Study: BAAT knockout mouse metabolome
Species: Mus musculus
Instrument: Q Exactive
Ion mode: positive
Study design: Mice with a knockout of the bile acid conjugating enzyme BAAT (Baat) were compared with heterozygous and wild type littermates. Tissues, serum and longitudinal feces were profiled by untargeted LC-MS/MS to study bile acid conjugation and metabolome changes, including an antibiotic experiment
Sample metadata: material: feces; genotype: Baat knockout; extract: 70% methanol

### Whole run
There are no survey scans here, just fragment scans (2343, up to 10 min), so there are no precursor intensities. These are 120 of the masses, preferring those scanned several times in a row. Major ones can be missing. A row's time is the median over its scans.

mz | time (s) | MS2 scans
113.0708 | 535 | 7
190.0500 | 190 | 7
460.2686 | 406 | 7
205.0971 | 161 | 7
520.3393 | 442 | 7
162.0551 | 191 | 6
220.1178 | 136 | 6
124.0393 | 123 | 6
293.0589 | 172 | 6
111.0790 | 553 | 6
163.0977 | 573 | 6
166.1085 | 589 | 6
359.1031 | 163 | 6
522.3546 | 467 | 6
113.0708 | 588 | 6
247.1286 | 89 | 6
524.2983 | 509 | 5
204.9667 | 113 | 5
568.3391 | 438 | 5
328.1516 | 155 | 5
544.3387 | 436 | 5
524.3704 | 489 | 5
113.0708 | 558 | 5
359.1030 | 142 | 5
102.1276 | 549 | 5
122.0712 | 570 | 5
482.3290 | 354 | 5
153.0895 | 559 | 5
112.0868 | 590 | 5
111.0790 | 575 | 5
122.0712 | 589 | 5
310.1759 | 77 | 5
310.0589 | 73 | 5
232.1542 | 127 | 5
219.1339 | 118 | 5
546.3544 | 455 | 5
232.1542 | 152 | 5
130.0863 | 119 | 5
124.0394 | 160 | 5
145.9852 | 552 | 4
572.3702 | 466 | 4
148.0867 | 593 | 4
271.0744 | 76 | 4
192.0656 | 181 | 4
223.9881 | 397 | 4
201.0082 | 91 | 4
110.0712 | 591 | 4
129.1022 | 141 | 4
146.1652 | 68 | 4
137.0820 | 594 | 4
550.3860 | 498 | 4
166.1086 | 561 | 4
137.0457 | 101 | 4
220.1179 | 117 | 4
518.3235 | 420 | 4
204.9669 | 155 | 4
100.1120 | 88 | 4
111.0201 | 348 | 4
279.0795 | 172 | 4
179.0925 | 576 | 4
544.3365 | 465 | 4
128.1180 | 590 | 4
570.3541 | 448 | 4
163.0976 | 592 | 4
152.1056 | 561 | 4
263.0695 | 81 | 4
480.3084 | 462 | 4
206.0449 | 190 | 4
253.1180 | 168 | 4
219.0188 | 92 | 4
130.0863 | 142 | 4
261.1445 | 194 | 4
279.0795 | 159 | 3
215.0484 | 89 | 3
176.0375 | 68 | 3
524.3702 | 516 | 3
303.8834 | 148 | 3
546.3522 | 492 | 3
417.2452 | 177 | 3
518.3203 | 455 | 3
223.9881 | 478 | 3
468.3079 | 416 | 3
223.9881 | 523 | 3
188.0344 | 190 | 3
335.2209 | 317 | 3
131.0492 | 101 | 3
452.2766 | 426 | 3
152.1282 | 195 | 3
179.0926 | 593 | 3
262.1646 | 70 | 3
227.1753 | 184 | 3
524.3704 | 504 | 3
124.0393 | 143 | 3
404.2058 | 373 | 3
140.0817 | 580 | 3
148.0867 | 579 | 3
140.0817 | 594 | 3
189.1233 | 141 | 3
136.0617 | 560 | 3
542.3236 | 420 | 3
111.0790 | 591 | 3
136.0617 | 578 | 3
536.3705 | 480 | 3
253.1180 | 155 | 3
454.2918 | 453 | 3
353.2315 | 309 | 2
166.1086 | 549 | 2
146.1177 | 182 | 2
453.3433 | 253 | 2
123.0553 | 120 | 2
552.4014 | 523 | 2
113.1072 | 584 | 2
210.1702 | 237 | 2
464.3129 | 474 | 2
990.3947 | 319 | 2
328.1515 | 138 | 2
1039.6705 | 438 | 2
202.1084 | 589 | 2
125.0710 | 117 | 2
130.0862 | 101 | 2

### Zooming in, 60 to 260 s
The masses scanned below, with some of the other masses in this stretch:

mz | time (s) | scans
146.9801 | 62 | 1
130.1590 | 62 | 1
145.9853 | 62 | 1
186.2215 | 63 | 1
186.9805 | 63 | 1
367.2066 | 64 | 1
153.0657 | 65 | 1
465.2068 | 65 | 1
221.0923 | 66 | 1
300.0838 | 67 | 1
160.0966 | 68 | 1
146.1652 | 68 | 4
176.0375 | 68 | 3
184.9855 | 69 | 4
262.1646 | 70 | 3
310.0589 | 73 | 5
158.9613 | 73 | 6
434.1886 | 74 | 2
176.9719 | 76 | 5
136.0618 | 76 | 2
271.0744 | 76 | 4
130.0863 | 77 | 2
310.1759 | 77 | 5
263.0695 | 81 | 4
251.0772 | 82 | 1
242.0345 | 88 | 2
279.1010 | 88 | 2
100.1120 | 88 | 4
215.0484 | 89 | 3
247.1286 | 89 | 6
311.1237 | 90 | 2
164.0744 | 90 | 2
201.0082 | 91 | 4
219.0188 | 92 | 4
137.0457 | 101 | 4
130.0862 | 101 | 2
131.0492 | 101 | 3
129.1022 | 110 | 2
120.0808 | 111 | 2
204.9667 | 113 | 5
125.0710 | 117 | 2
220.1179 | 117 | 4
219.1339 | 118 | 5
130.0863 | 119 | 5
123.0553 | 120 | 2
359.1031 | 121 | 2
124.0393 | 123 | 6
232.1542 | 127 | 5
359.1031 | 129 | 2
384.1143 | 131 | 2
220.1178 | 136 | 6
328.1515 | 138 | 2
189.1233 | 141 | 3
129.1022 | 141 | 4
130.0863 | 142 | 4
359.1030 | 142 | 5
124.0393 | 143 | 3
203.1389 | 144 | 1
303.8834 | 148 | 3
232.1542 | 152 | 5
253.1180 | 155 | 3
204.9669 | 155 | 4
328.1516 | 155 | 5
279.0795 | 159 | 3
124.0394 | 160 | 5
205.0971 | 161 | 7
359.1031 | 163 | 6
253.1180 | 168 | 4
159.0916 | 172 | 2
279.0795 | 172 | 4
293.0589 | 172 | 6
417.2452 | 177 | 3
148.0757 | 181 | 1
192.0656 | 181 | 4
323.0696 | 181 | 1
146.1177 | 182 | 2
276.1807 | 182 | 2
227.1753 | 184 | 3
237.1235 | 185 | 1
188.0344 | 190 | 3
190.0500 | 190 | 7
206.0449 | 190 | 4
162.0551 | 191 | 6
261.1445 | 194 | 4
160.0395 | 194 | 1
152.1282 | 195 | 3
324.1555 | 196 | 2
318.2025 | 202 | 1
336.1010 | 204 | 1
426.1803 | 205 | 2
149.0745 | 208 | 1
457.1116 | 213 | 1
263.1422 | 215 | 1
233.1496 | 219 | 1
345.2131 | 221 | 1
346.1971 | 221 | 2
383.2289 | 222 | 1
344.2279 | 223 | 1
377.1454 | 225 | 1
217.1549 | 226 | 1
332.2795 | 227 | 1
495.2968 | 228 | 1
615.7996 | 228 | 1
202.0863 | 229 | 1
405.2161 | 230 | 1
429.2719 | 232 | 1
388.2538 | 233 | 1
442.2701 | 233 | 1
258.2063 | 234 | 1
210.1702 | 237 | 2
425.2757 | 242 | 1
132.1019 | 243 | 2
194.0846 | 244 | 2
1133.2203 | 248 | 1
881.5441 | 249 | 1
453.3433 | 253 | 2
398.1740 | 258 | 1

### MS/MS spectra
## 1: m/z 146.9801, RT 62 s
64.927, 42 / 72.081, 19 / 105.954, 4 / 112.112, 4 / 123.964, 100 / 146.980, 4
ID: Reads as inorganic or metal-containing ion. This scan alone may not settle the call. (p = 0.78)

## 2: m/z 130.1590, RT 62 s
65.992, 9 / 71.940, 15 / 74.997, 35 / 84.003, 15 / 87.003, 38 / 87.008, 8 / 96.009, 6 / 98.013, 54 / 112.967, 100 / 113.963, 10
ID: Ion formula probably C8H20N+. This scan alone may not settle the call. Some main peaks are unassigned, so the spectrum may be mixed.

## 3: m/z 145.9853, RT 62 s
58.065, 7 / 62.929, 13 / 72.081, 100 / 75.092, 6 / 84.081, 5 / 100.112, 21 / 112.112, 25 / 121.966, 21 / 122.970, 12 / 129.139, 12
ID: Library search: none. Formula: undetermined.

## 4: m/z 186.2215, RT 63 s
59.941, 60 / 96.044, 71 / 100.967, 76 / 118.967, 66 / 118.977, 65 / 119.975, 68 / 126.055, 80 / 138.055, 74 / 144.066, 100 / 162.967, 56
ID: Ion formula probably C12H28N+. Some main peaks are unassigned, so the spectrum may be mixed.

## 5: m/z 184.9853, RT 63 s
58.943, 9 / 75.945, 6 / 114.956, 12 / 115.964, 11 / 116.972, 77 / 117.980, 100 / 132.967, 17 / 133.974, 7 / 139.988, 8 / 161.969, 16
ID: Reads as inorganic or metal-containing ion. (p = 0.80)

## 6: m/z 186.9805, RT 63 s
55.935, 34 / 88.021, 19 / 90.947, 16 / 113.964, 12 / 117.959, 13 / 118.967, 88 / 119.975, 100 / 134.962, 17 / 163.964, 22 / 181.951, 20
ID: Reads as inorganic or metal-containing ion. (p = 0.80)

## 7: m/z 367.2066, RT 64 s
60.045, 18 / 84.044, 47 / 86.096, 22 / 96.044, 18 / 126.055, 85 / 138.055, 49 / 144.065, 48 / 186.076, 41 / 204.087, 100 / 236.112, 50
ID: Ion formula probably C14H28N6NaO4+. Another ion of the same compound would help confirm this. (p = 0.64).
Fragment ions:
- m/z 236.112 C8H15N5NaO2+ (C6H13NO2 lost)
- m/z 204.087 C9H13N2NaO2+•
- m/z 186.076 C8H12NO4+ (C6H16N5Na lost)
- m/z 144.065 C6H10NO3+
- m/z 138.055 C7H8NO2+
- m/z 126.055 C6H8NO2+
- m/z 96.044 C5H6NO+
- m/z 86.096 C5H12N+
- m/z 84.044 C4H6NO+
- m/z 60.045 C2H6NO+

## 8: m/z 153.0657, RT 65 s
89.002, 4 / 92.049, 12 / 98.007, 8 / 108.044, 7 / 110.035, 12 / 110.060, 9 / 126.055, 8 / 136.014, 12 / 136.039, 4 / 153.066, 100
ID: Ion formula C7H9N2O2+; adduct and structure open. (p = 1.00). Class: Pyridines and derivatives.
Fragment ions:
- m/z 153.066 C7H9N2O2+ (precursor)
- m/z 136.039 C7H6NO2+ (NH3 lost)
- m/z 126.055 C6H8NO2+ (HCN lost)
- m/z 110.060 C6H8NO+ (HNCO lost)
- m/z 108.044 C6H6NO+ (CH3NO lost)
- m/z 92.049 C6H6N+ (CH3NO2 lost)

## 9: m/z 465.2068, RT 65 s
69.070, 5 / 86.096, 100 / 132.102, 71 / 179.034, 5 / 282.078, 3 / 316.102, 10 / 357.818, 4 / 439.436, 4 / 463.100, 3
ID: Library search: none. Tentative formulas, best first: C19H33N2O11+, score 0.59. If right, neutral C19H32N2O11, [M+H]+. If C19H33N2O11+: fragment formulas: 316.102 C13H18NO8+, 179.034 C9H7O4+, 132.102 C6H14NO2+, 86.096 C5H12N+, 69.070 C5H9+.

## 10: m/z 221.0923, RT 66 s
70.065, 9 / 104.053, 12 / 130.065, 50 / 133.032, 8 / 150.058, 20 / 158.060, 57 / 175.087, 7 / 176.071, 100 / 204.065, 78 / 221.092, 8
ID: Tentatively Oxindolylalanine, NC(CC1C(=O)Nc2ccccc21)C(=O)O (C11H12N2O3, [M+H]+). (p = 0.59).
Ranked candidates for C11H12N2O3 [M+H]+:
- 59% Oxindolylalanine, NC(CC1C(=O)Nc2ccccc21)C(=O)O
- 4% 2-amino-3-(5-hydroxy-1H-indol-4-yl)propanoic acid, NC(Cc1c(O)ccc2[nH]ccc12)C(=O)O
- 3% 3-(4-oxo-2,3-dihydro-1H-quinazolin-2-yl)propanoic acid, O=C(O)CCC1NC(=O)c2ccccc2N1
- 34% other
Fragment ions:
- m/z 221.092 C11H13N2O3+ (precursor)
- m/z 204.065 C11H10NO3+ (NH3 lost)
- m/z 176.071 C10H10NO2+ (CH3NO lost)
- m/z 175.087 C10H11N2O+ (CH2O2 lost)
- m/z 158.060 C10H8NO+ (CH5NO2 lost)
- m/z 130.065 C9H8N+ (C2H5NO3 lost)
- m/z 70.065 C4H8N+ (C7H5NO3 lost)

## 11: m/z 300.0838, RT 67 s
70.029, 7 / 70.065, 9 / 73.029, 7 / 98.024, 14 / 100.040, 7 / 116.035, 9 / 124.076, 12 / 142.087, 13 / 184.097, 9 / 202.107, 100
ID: Likely Phosphopantothenic acid, CC(C)(COP(=O)(O)O)C(O)C(=O)NCCC(=O)O (C9H18NO8P, [M+H]+). (p = 0.81). Class: Carboxylic acids and derivatives.
Ranked candidates for C9H18NO8P [M+H]+:
- 81% Phosphopantothenic acid, CC(C)(COP(=O)(O)O)C(O)C(=O)NCCC(=O)O
- 19% other
Fragment ions:
- m/z 202.107 C9H16NO4+ (H3PO4 lost)
- m/z 142.087 C7H12NO2+ (C2H7O6P lost)
- m/z 124.076 C7H10NO+
- m/z 116.035 C4H6NO3+ (C5H13O5P lost)
- m/z 100.040 C4H6NO2+
- m/z 98.024 C4H4NO2+
- m/z 73.029 C3H5O2+
- m/z 70.065 C4H8N+
- m/z 70.029 C3H4NO+

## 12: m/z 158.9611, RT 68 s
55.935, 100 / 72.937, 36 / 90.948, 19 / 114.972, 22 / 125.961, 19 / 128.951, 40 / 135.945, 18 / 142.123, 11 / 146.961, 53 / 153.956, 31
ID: Reads as inorganic or metal-containing ion. (p = 0.80)

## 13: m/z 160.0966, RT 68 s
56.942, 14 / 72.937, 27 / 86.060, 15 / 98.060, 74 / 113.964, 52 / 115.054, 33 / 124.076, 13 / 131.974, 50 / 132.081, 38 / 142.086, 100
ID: C7H14NO3+; most likely C7H13NO3 as [M+H]+. No structure assigned.

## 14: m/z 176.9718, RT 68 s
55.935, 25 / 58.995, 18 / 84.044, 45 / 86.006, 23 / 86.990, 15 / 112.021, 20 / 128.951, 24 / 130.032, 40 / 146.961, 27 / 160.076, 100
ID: Probably not a sample metabolite as such: iron adduct ion, FeC3H7NO4+. This scan alone may not settle the call. (p = 0.92)

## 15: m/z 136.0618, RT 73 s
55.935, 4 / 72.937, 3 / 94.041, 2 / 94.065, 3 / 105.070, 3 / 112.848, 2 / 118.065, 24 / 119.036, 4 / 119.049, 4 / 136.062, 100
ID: Ion formula C5H6N5+; adduct and structure open.

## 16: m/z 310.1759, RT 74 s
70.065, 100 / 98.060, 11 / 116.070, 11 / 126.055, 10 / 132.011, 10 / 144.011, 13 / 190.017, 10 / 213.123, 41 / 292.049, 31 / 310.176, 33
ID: [M+H]+ of C15H23N3O4; probably Pro-Pro-Pro, O=C(O)C1CCCN1C(=O)C1CCCN1C(=O)C1CCCN1 or a near isomer. (p = 0.75). Class: Polypeptides.
Fragment ions:
- m/z 310.176 C15H24N3O4+ (precursor)
- m/z 213.123 C10H17N2O3+ (C5H7NO lost)
- m/z 126.055 C6H8NO2+ (C9H16N2O2 lost)
- m/z 116.070 C5H10NO2+ (C10H14N2O2 lost)
- m/z 98.060 C5H8NO+
- m/z 70.065 C4H8N+

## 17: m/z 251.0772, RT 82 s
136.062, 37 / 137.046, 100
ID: Ion formula C10H11N4O4+; adduct and structure open. Another ion of the same compound would help confirm this. (p = 0.97).
Fragment ions:
- m/z 137.046 C5H5N4O+ (C5H6O3 lost)

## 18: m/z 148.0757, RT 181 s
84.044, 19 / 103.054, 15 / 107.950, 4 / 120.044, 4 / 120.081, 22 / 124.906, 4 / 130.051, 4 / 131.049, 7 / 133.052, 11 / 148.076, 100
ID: C9H10NO+; most likely C9H9NO as [M+H]+. No structure assigned. (p = 0.90).
Ranked candidates for C9H9NO [M+H]+:
- 11% 3-methyl-2-oxindole, CC1C(O)=Nc2ccccc21
- 89% other
Fragment ions:
- m/z 148.076 C9H10NO+ (precursor)
- m/z 133.052 C8H7NO+•
- m/z 131.049 C9H7O+ (NH3 lost)
- m/z 120.081 C8H10N+ (CO lost)
- m/z 120.044 C7H6NO+ (C2H4 lost)
- m/z 103.054 C8H7+ (CH3NO lost)
- m/z 84.044 C4H6NO+ (C5H4 lost)

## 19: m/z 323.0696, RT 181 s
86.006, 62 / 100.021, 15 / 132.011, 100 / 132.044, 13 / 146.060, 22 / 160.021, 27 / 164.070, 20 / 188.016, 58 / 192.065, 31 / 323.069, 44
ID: Ion formula C14H15N2O5S+; adduct and structure open. (p = 0.91). Class: Carboxylic acids and derivatives.
Fragment ions:
- m/z 323.069 C14H15N2O5S+ (precursor)
- m/z 192.065 C10H10NO3+ (C4H5NO2S lost)
- m/z 188.016 C10H6NOS+ (C4H9NO4 lost)
- m/z 164.070 C9H10NO2+ (C5H5NO3S lost)
- m/z 160.021 C9H6NS+ (C5H9NO5 lost)
- m/z 146.060 C9H8NO+ (C5H7NO4S lost)
- m/z 132.044 C8H6NO+ (C6H9NO4S lost)
- m/z 132.011 C4H6NO2S+ (C10H9NO3 lost)
- m/z 100.021 C4H6NS+
- m/z 86.006 C3H4NS+

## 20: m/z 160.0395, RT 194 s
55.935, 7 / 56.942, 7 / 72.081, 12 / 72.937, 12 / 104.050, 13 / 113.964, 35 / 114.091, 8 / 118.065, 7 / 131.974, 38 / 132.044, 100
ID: Ion formula C9H6NO2+; adduct and structure open. May be an in-source fragment. (p = 0.98).
Fragment ions:
- m/z 132.044 C8H6NO+ (CO lost)
- m/z 104.050 C7H6N+ (C2O2 lost)

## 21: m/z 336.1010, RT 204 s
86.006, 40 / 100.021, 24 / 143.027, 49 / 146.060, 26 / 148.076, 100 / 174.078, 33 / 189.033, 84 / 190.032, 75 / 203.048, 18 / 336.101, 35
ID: C15H18N3O4S+; most likely C15H17N3O4S as [M+H]+. No structure assigned. (p = 0.95). Class: Carboxylic acids and derivatives.
Ranked candidates for C15H17N3O4S [M+H]+:
- 23% O=C(O)CNC(=O)C1CSC(Cc2c[nH]c3ccc(O)cc23)N1 (in silico)
- 77% other
Fragment ions:
- m/z 336.101 C15H18N3O4S+ (precursor)
- m/z 203.048 C7H11N2O3S+ (C8H7NO lost)
- m/z 190.032 C10H8NOS+ (C5H10N2O3 lost)
- m/z 174.078 C10H10N2O+•
- m/z 148.076 C9H10NO+ (C6H8N2O3S lost)
- m/z 146.060 C9H8NO+ (C6H10N2O3S lost)
- m/z 143.027 C5H7N2OS+ (C10H11NO3 lost)
- m/z 100.021 C4H6NS+
- m/z 86.006 C3H4NS+

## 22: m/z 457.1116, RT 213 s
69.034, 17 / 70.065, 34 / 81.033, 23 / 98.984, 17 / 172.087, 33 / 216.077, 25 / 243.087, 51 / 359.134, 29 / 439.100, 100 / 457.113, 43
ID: Level 3: C17H21N4O9P | [M+H]+ | flavin mononucleotide or isomer | Cc1cc2nc3c(=O)[nH]c(=O)nc-3n(CC(O)C(O)C(O)COP(=O)(O)O)c2cc1C. Belongs to Nucleosides, nucleotides, and analogues > Flavin nucleotides.
Fragment ions:
- m/z 457.113 C17H22N4O9P+ (precursor)
- m/z 439.100 C17H20N4O8P+ (H2O lost)
- m/z 359.134 C17H19N4O5+ (H3PO4 lost)
- m/z 243.087 C12H11N4O2+
- m/z 216.077 C11H10N3O2+
- m/z 172.087 C10H10N3+
- m/z 98.984 H4O4P+
- m/z 81.033 C5H5O+
- m/z 70.065 C4H8N+
- m/z 69.034 C4H5O+

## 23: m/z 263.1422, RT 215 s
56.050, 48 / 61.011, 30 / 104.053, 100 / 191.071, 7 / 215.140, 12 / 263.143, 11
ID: C11H23N2O3S+; most likely C11H22N2O3S as [M+H]+. No structure assigned. (p = 0.99). Class: Carboxylic acids and derivatives.
Fragment ions:
- m/z 263.143 C11H23N2O3S+ (precursor)
- m/z 215.140 C10H19N2O3+ (CH4S lost)
- m/z 104.053 C4H10NS+ (C7H13NO3 lost)
- m/z 61.011 C2H5S+
- m/z 56.050 C3H6N+

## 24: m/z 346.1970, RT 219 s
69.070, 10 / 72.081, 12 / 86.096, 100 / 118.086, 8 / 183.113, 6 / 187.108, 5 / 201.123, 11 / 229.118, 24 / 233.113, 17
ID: C15H28N3O6+; most likely C15H27N3O6 as [M+H]+. No structure assigned. (p = 1.00). Class: Polypeptides.
Ranked candidates for C15H27N3O6 [M+H]+:
- 48% Ile-Asp-Val, CCC(C)C(N)C(=O)NC(CC(=O)O)C(=O)NC(C(=O)O)C(C)C
- 17% Leu-Asp-Val, CC(C)CC(N)C(=O)NC(CC(=O)O)C(=O)NC(C(=O)O)C(C)C
- 35% other
Fragment ions:
- m/z 233.113 C9H17N2O5+ (C6H11NO lost)
- m/z 229.118 C10H17N2O4+ (C5H11NO2 lost)
- m/z 201.123 C9H17N2O3+ (C6H11NO3 lost)
- m/z 187.108 C8H15N2O3+ (C7H13NO3 lost)
- m/z 183.113 C9H15N2O2+ (C6H13NO4 lost)
- m/z 118.086 C5H12NO2+
- m/z 86.096 C5H12N+
- m/z 72.081 C4H10N+
- m/z 69.070 C5H9+

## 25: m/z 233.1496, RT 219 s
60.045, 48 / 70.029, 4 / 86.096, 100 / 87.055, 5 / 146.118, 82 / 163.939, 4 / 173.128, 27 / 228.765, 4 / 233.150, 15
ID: C10H21N2O4+; most likely C10H20N2O4 as [M+H]+. No structure assigned. (p = 0.99). Class: Carboxylic acids and derivatives.
Ranked candidates for C10H20N2O4 [M+H]+:
- 12% CCC(C)C(NC(=O)C(N)CO)C(=O)OC (in silico)
- 88% other
Fragment ions:
- m/z 233.150 C10H21N2O4+ (precursor)
- m/z 173.128 C8H17N2O2+ (C2H4O2 lost)
- m/z 146.118 C7H16NO2+ (C3H5NO2 lost)
- m/z 87.055 C3H7N2O+ (C7H14O3 lost)
- m/z 86.096 C5H12N+ (C5H9NO4 lost)
- m/z 70.029 C3H4NO+ (C7H17NO3 lost)
- m/z 60.045 C2H6NO+ (C8H15NO3 lost)

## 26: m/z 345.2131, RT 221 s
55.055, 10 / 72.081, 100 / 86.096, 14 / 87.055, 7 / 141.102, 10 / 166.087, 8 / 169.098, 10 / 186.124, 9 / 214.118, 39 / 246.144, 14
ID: C15H29N4O5+; most likely C15H28N4O5 as [M+H]+. No structure assigned. (p = 0.89).
Ranked candidates for C15H28N4O5 [M+H]+:
- 19% Val-Asn-Ile, CCC(C)C(NC(=O)C(CC(N)=O)NC(=O)C(N)C(C)C)C(=O)O
- 5% Val-Asn-Leu, CC(C)CC(NC(=O)C(CC(N)=O)NC(=O)C(N)C(C)C)C(=O)O
- 76% other
Fragment ions:
- m/z 246.144 C10H20N3O4+ (C5H9NO lost)
- m/z 214.118 C9H16N3O3+ (C6H13NO2 lost)
- m/z 186.124 C8H16N3O2+ (C7H13NO3 lost)
- m/z 169.098 C8H13N2O2+ (C7H16N2O3 lost)
- m/z 166.087 C9H12NO2+ (C6H17N3O3 lost)
- m/z 141.102 C7H13N2O+
- m/z 87.055 C3H7N2O+
- m/z 86.096 C5H12N+
- m/z 72.081 C4H10N+
- m/z 55.055 C4H7+

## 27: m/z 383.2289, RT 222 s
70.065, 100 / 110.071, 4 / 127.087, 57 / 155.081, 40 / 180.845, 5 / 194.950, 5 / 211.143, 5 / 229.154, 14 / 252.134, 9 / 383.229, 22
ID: C18H31N4O5+; most likely C18H30N4O5 as [M+H]+. No structure assigned. (p = 1.00). Class: Polypeptides.
Ranked candidates for C18H30N4O5 [M+H]+:
- 10% CC(C)CC(NC(=O)C1CCCN1C(=O)C1CCCN1C(=O)CN)C(=O)O (in silico)
- 6% CCC(C)C(NC(=O)C1CCCN1C(=O)C1CCCN1C(=O)CN)C(=O)O (in silico)
- 84% other
Fragment ions:
- m/z 383.229 C18H31N4O5+ (precursor)
- m/z 252.134 C12H18N3O3+ (C6H13NO2 lost)
- m/z 229.154 C11H21N2O3+ (C7H10N2O2 lost)
- m/z 155.081 C7H11N2O2+
- m/z 127.087 C6H11N2O+
- m/z 110.071 C5H8N3+
- m/z 70.065 C4H8N+

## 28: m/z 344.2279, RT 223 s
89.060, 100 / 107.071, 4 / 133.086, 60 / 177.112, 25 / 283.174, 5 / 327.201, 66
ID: heptaethylene glycol, OCCOCCOCCOCCOCCOCCOCCO; C14H30O8, [M+NH4]+. No standard was run. (p = 0.96). Class: Organooxygen compounds.
Ranked candidates for C14H30O8 [M+NH4]+:
- 96% heptaethylene glycol, OCCOCCOCCOCCOCCOCCOCCO
- 4% other
Fragment ions:
- m/z 327.201 C14H31O8+ (NH3 lost)
- m/z 283.174 C12H27O7+ (C2H7NO lost)
- m/z 177.112 C8H17O4+
- m/z 133.086 C6H13O3+
- m/z 107.071 C4H11O3+
- m/z 89.060 C4H9O2+

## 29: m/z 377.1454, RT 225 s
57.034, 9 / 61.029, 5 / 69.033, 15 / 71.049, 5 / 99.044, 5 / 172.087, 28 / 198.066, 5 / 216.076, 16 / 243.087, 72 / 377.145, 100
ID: C17H20N4O6, seen as [M+H]+. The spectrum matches Riboflavin, Cc1cc2nc3c(=O)[nH]c(=O)nc-3n(CC(O)C(O)C(O)CO)c2cc1C (MSI level 2). (Organoheterocyclic compounds > Pteridines and derivatives).
Fragment ions:
- m/z 377.145 C17H21N4O6+ (precursor)
- m/z 243.087 C12H11N4O2+ (C5H10O4 lost)
- m/z 216.076 C11H10N3O2+ (C6H11NO4 lost)
- m/z 198.066 C11H8N3O+ (C6H13NO5 lost)
- m/z 172.087 C10H10N3+
- m/z 99.044 C5H7O2+
- m/z 71.049 C4H7O+
- m/z 69.033 C4H5O+
- m/z 61.029 C2H5O2+
- m/z 57.034 C3H5O+

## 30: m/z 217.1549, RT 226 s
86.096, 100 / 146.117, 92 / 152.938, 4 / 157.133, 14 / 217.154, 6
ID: C10H21N2O3+; most likely C10H20N2O3 as [M+H]+. No structure assigned. (p = 0.99). Class: Carboxylic acids and derivatives.
Fragment ions:
- m/z 217.154 C10H21N2O3+ (precursor)
- m/z 157.133 C8H17N2O+ (C2H4O2 lost)
- m/z 146.117 C7H16NO2+ (C3H5NO lost)
- m/z 86.096 C5H12N+ (C5H9NO3 lost)

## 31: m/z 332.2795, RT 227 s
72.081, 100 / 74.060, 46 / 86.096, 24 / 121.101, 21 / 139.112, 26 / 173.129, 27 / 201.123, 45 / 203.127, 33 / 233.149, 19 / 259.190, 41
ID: Ion formula C18H38NO4+; adduct and structure open. (p = 1.00). Class: Fatty Acyls.
Fragment ions:
- m/z 259.190 C14H27O4+ (C4H11N lost)
- m/z 203.127 C10H19O4+ (C8H19N lost)
- m/z 139.112 C9H15O+
- m/z 121.101 C9H13+

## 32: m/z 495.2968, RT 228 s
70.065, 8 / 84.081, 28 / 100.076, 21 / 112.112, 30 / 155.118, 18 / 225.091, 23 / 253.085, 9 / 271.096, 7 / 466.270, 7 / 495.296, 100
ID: C28H39N4O4+; most likely C28H38N4O4 as [M+H]+. No structure assigned. (p = 0.97). Class: Macrolactams.
Ranked candidates for C28H38N4O4 [M+H]+:
- 17% O=C1CC2NCCCNCCCCN(CCCN1)C(=O)CCc1ccc(O)c(c1)Oc1ccc2cc1 (in silico)
- 3% O=C1CC2NCCCNCCCCN(CCCN1)C(=O)C(Cc1ccc(O)cc1)c1cc2ccc1O (in silico)
- 80% other
Fragment ions:
- m/z 495.296 C28H39N4O4+ (precursor)
- m/z 466.270 C27H36N3O4+ (CH3N lost)
- m/z 271.096 C16H15O4+
- m/z 253.085 C16H13O3+
- m/z 225.091 C15H13O2+
- m/z 155.118 C8H15N2O+
- m/z 112.112 C7H14N+
- m/z 100.076 C5H10NO+
- m/z 84.081 C5H10N+
- m/z 70.065 C4H8N+

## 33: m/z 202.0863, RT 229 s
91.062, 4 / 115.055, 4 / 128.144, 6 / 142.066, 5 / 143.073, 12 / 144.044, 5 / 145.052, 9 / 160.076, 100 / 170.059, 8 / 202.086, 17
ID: Ion formula C12H12NO2+; adduct and structure open. (p = 1.00). Class: Indoles and derivatives.
Fragment ions:
- m/z 202.086 C12H12NO2+ (precursor)
- m/z 170.059 C11H8NO+ (CH4O lost)
- m/z 160.076 C10H10NO+ (C2H2O lost)
- m/z 144.044 C9H6NO+ (C3H6O lost)
- m/z 143.073 C10H9N+•
- m/z 142.066 C10H8N+ (C2H4O2 lost)
- m/z 115.055 C9H7+ (C3H5NO2 lost)

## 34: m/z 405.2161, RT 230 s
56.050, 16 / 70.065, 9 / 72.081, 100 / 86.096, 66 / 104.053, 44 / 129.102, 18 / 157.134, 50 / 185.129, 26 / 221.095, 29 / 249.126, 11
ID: C17H33N4O5S+; most likely C17H32N4O5S as [M+H]+. No structure assigned. (p = 0.99). Class: Polypeptides.
Fragment ions:
- m/z 249.126 C10H21N2O3S+ (C7H12N2O2 lost)
- m/z 185.129 C9H17N2O2+
- m/z 157.134 C8H17N2O+
- m/z 129.102 C6H13N2O+
- m/z 104.053 C4H10NS+
- m/z 86.096 C5H12N+
- m/z 72.081 C4H10N+
- m/z 70.065 C4H8N+
- m/z 56.050 C3H6N+

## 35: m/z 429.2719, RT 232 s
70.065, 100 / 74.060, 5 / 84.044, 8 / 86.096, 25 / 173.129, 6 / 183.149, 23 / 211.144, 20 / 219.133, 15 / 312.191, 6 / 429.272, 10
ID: C20H37N4O6+; most likely C20H36N4O6 as [M+H]+. No structure assigned. (p = 0.95). Class: Polypeptides.
Ranked candidates for C20H36N4O6 [M+H]+:
- 8% CCC(C)C(NC(=O)C1CCCN1C(=O)C(N)C(C)C)C(=O)NC(C(=O)O)C(C)O (in silico)
- 4% CC(C)CC(NC(=O)C1CCCN1C(=O)C(N)C(C)C)C(=O)NC(C(=O)O)C(C)O (in silico)
- 88% other
Fragment ions:
- m/z 429.272 C20H37N4O6+ (precursor)
- m/z 312.191 C15H26N3O4+ (C5H11NO2 lost)
- m/z 219.133 C9H19N2O4+
- m/z 211.144 C11H19N2O2+
- m/z 183.149 C10H19N2O+
- m/z 173.129 C8H17N2O2+
- m/z 86.096 C5H12N+
- m/z 84.044 C4H6NO+
- m/z 74.060 C3H8NO+
- m/z 70.065 C4H8N+

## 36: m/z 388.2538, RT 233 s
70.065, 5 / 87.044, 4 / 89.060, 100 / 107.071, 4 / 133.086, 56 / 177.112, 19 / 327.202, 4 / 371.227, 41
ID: Octaethylene glycol, OCCOCCOCCOCCOCCOCCOCCOCCO; C16H34O9, [M+NH4]+. No standard was run. (p = 0.91). Class: Organooxygen compounds.
Ranked candidates for C16H34O9 [M+NH4]+:
- 91% Octaethylene glycol, OCCOCCOCCOCCOCCOCCOCCOCCO
- 9% other
Fragment ions:
- m/z 371.227 C16H35O9+ (NH3 lost)
- m/z 177.112 C8H17O4+
- m/z 133.086 C6H13O3+
- m/z 89.060 C4H9O2+

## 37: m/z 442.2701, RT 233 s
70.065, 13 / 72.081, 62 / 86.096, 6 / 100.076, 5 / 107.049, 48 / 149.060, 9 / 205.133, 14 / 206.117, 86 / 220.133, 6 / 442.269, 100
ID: C25H36N3O4+; most likely C25H35N3O4 as [M+H]+. No structure assigned. (p = 0.98). Class: Phenols.
Ranked candidates for C25H35N3O4 [M+H]+:
- 17% NCCCCN(CCCNC(=O)CCc1ccc(O)cc1)C(=O)CCc1ccc(O)cc1 (in silico)
- 3% O=C(CCc1ccc(O)cc1)NCCCCNCCCNC(=O)CCc1ccc(O)cc1 (in silico)
- 80% other
Fragment ions:
- m/z 442.269 C25H36N3O4+ (precursor)
- m/z 220.133 C13H18NO2+
- m/z 206.117 C12H16NO2+
- m/z 205.133 C12H17N2O+
- m/z 149.060 C9H9O2+
- m/z 107.049 C7H7O+
- m/z 100.076 C5H10NO+
- m/z 86.096 C5H12N+
- m/z 72.081 C4H10N+
- m/z 70.065 C4H8N+

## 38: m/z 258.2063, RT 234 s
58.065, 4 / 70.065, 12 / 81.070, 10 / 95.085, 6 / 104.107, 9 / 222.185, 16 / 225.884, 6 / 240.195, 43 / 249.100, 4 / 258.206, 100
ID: C14H28NO3+; most likely C14H27NO3 as [M+H]+. No structure assigned. (p = 0.93).
Ranked candidates for C14H27NO3 [M+H]+:
- 46% CC1NC(CCCCCCCC(=O)O)CCC1O
- 54% other
Fragment ions:
- m/z 258.206 C14H28NO3+ (precursor)
- m/z 240.195 C14H26NO2+ (H2O lost)
- m/z 222.185 C14H24NO+ (2 H2O lost)
- m/z 104.107 C5H14NO+ (C9H14O2 lost)
- m/z 95.085 C7H11+ (C7H17NO3 lost)
- m/z 81.070 C6H9+ (C8H19NO3 lost)
- m/z 70.065 C4H8N+ (C10H20O3 lost)
- m/z 58.065 C3H8N+

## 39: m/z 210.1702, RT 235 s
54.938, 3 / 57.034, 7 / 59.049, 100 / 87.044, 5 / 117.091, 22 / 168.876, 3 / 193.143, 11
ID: C9H24NO4+; most likely C9H20O4 as [M+NH4]+. No structure assigned. (p = 0.98). Class: Organooxygen compounds.
Ranked candidates for C9H20O4 [M+NH4]+:
- 14% 1-[2-(2-hydroxypropoxy)propoxy]propan-2-ol, CC(O)COCC(C)OCC(C)O
- 12% 3-[3-(3-hydroxypropoxy)propoxy]propan-1-ol, OCCCOCCCOCCCO
- 7% 2-[2-(2-hydroxypropoxy)propoxy]propan-1-ol, CC(O)COC(C)COC(C)CO
- 67% other
Fragment ions:
- m/z 193.143 C9H21O4+ (NH3 lost)
- m/z 117.091 C6H13O2+
- m/z 87.044 C4H7O2+
- m/z 59.049 C3H7O+
- m/z 57.034 C3H5O+

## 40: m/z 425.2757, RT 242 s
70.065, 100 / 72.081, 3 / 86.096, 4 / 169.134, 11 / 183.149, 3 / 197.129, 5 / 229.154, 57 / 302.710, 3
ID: C21H37N4O5+; most likely C21H36N4O5 as [M+H]+. No structure assigned. (p = 0.99).
Ranked candidates for C21H36N4O5 [M+H]+:
- 10% CCC(C)C(NC(=O)C1CCCN1C(=O)C(NC(=O)C1CCCN1)C(C)C)C(=O)O (in silico)
- 3% CC(C)CC(NC(=O)C1CCCN1C(=O)C(NC(=O)C1CCCN1)C(C)C)C(=O)O (in silico)
- 87% other
Fragment ions:
- m/z 229.154 C11H21N2O3+ (C10H16N2O2 lost)
- m/z 197.129 C10H17N2O2+
- m/z 169.134 C9H17N2O+
- m/z 70.065 C4H8N+

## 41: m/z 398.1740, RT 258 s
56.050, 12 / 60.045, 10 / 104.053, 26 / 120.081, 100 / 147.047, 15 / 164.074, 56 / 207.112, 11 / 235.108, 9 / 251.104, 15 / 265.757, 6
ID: C18H28N3O5S+; most likely C18H27N3O5S as [M+H]+. No structure assigned. (p = 1.00). Class: Carboxylic acids and derivatives.
Ranked candidates for C18H27N3O5S [M+H]+:
- 23% COC(=O)C(CCSC)NC(=O)C(CO)NC(=O)C(N)Cc1ccccc1 (in silico)
- 77% other
Fragment ions:
- m/z 251.104 C15H13N3O+•
- m/z 235.108 C12H15N2O3+ (C6H13NO2S lost)
- m/z 207.112 C11H15N2O2+ (C7H13NO3S lost)
- m/z 164.074 C6H14NO2S+
- m/z 147.047 C6H11O2S+
- m/z 120.081 C8H10N+
- m/z 104.053 C4H10NS+
- m/z 60.045 C2H6NO+
- m/z 56.050 C3H6N+

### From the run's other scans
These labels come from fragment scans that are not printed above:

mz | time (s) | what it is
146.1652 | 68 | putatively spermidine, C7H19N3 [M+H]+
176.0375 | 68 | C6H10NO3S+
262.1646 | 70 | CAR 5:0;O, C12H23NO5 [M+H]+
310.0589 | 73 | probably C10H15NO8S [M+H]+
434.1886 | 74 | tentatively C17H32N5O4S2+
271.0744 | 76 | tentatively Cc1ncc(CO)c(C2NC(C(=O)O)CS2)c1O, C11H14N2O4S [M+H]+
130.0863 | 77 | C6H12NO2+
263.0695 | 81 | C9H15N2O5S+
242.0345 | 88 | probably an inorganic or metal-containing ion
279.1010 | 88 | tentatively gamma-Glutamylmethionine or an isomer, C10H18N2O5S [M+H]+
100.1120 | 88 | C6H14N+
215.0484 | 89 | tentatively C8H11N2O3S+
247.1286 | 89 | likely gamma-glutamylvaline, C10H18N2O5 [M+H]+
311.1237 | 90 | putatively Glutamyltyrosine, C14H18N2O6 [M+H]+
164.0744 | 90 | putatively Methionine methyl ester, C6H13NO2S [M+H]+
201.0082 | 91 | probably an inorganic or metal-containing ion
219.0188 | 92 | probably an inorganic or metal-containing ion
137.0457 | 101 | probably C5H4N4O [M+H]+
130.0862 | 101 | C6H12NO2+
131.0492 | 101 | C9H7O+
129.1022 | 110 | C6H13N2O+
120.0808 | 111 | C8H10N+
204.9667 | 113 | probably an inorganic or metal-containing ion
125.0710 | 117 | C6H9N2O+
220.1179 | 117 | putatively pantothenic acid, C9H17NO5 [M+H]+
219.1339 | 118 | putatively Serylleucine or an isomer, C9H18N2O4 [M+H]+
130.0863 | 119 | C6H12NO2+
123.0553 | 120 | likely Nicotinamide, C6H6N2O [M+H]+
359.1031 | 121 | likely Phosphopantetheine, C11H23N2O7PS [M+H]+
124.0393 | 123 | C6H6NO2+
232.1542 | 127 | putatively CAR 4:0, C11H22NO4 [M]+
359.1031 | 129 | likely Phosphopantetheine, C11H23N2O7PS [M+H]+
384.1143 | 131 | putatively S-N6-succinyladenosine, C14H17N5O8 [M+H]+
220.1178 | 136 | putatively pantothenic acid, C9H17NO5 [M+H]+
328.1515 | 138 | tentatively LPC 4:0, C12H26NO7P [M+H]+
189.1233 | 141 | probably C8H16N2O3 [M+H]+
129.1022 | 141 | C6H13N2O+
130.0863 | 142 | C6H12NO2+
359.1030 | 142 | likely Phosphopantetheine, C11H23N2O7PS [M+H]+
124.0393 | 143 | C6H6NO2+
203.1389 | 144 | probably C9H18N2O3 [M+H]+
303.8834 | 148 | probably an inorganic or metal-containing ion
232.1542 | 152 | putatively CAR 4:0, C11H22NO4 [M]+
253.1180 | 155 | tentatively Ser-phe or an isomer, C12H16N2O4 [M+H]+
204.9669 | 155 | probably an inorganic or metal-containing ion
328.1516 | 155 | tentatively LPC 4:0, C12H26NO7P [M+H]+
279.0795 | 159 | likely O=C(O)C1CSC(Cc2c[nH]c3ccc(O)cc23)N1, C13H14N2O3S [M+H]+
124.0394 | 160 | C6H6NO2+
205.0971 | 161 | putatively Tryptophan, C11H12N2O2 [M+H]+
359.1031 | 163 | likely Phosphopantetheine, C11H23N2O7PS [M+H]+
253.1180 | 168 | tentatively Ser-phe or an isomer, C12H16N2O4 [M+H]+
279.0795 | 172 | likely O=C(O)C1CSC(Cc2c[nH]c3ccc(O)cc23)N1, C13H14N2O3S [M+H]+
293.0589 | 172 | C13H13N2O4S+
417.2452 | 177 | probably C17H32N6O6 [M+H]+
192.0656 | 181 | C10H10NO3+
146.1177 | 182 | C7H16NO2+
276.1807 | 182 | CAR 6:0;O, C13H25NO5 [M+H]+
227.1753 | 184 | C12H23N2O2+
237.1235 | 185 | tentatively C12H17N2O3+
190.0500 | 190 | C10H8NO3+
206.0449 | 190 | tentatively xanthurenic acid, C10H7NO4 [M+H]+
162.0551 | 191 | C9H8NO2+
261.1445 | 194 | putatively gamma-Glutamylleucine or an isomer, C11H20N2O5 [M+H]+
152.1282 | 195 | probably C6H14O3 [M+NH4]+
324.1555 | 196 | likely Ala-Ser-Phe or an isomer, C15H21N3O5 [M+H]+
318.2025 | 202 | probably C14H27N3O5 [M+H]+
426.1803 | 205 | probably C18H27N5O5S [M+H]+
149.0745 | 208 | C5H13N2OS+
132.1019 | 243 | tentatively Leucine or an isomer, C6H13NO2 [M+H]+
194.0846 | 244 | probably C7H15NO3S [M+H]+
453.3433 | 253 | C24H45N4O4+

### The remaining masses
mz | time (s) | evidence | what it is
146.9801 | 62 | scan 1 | probably an inorganic or metal-containing ion
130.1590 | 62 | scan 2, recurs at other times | tentatively C8H20N+ (the spectrum may be mixed) (perhaps background, or a peak's tail)
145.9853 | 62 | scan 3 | unassigned
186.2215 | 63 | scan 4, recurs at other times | tentatively C12H28N+ (the spectrum may be mixed) (perhaps background, or a peak's tail)
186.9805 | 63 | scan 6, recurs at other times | probably an inorganic or metal-containing ion (perhaps background, or a peak's tail)
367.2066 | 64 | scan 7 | tentatively C14H28N6NaO4+
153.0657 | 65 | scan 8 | C7H9N2O2+
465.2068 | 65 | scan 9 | unassigned
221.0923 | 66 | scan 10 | tentatively Oxindolylalanine, C11H12N2O3 [M+H]+
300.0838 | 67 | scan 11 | likely Phosphopantothenic acid, C9H18NO8P [M+H]+
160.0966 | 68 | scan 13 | probably C7H13NO3 [M+H]+
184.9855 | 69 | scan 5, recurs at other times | probably an inorganic or metal-containing ion (perhaps background, or a peak's tail)
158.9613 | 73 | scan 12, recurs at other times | probably an inorganic or metal-containing ion (perhaps background, or a peak's tail)
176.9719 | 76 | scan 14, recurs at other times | probably an iron adduct ion (perhaps background, or a peak's tail)
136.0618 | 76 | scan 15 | probably C5H6N5+
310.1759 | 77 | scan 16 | likely Pro-Pro-Pro or an isomer, C15H23N3O4 [M+H]+
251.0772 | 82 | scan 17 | probably C10H11N4O4+
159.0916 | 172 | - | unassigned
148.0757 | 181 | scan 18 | probably C9H9NO [M+H]+
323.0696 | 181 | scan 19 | C14H15N2O5S+
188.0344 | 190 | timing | probably [M+H-H2O]+ of the molecule that gives 206.0449 (tentatively xanthurenic acid)
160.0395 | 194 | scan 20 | probably C9H6NO2+
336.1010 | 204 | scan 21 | probably C15H17N3O4S [M+H]+
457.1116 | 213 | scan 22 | tentatively flavin mononucleotide or an isomer, C17H21N4O9P [M+H]+
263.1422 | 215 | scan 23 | probably C11H22N2O3S [M+H]+
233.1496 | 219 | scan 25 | probably C10H20N2O4 [M+H]+
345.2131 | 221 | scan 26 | probably C15H28N4O5 [M+H]+
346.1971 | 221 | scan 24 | probably C15H27N3O6 [M+H]+
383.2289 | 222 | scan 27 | probably C18H30N4O5 [M+H]+
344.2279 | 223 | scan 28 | heptaethylene glycol, C14H30O8 [M+NH4]+, usually a lab contaminant
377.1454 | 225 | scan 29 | putatively Riboflavin, C17H20N4O6 [M+H]+
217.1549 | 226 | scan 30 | probably C10H20N2O3 [M+H]+
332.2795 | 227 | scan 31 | C18H38NO4+
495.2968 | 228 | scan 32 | probably C28H38N4O4 [M+H]+
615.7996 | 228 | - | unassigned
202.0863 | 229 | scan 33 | C12H12NO2+
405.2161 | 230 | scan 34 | probably C17H32N4O5S [M+H]+
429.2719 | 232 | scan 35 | probably C20H36N4O6 [M+H]+
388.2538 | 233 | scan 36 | Octaethylene glycol, C16H34O9 [M+NH4]+, usually a lab contaminant
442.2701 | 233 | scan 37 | probably C25H35N3O4 [M+H]+
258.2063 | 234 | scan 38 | probably C14H27NO3 [M+H]+
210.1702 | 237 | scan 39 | probably C9H20O4 [M+NH4]+
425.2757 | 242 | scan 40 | probably C21H36N4O5 [M+H]+
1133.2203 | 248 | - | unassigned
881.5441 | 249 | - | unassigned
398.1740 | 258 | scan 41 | probably C18H27N3O5S [M+H]+

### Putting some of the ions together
- At 190 s, 2 masses probably come from one molecule, tentatively xanthurenic acid (C10H7NO4): 206.0449 [M+H]+ and 188.0344 [M+H-H2O]+.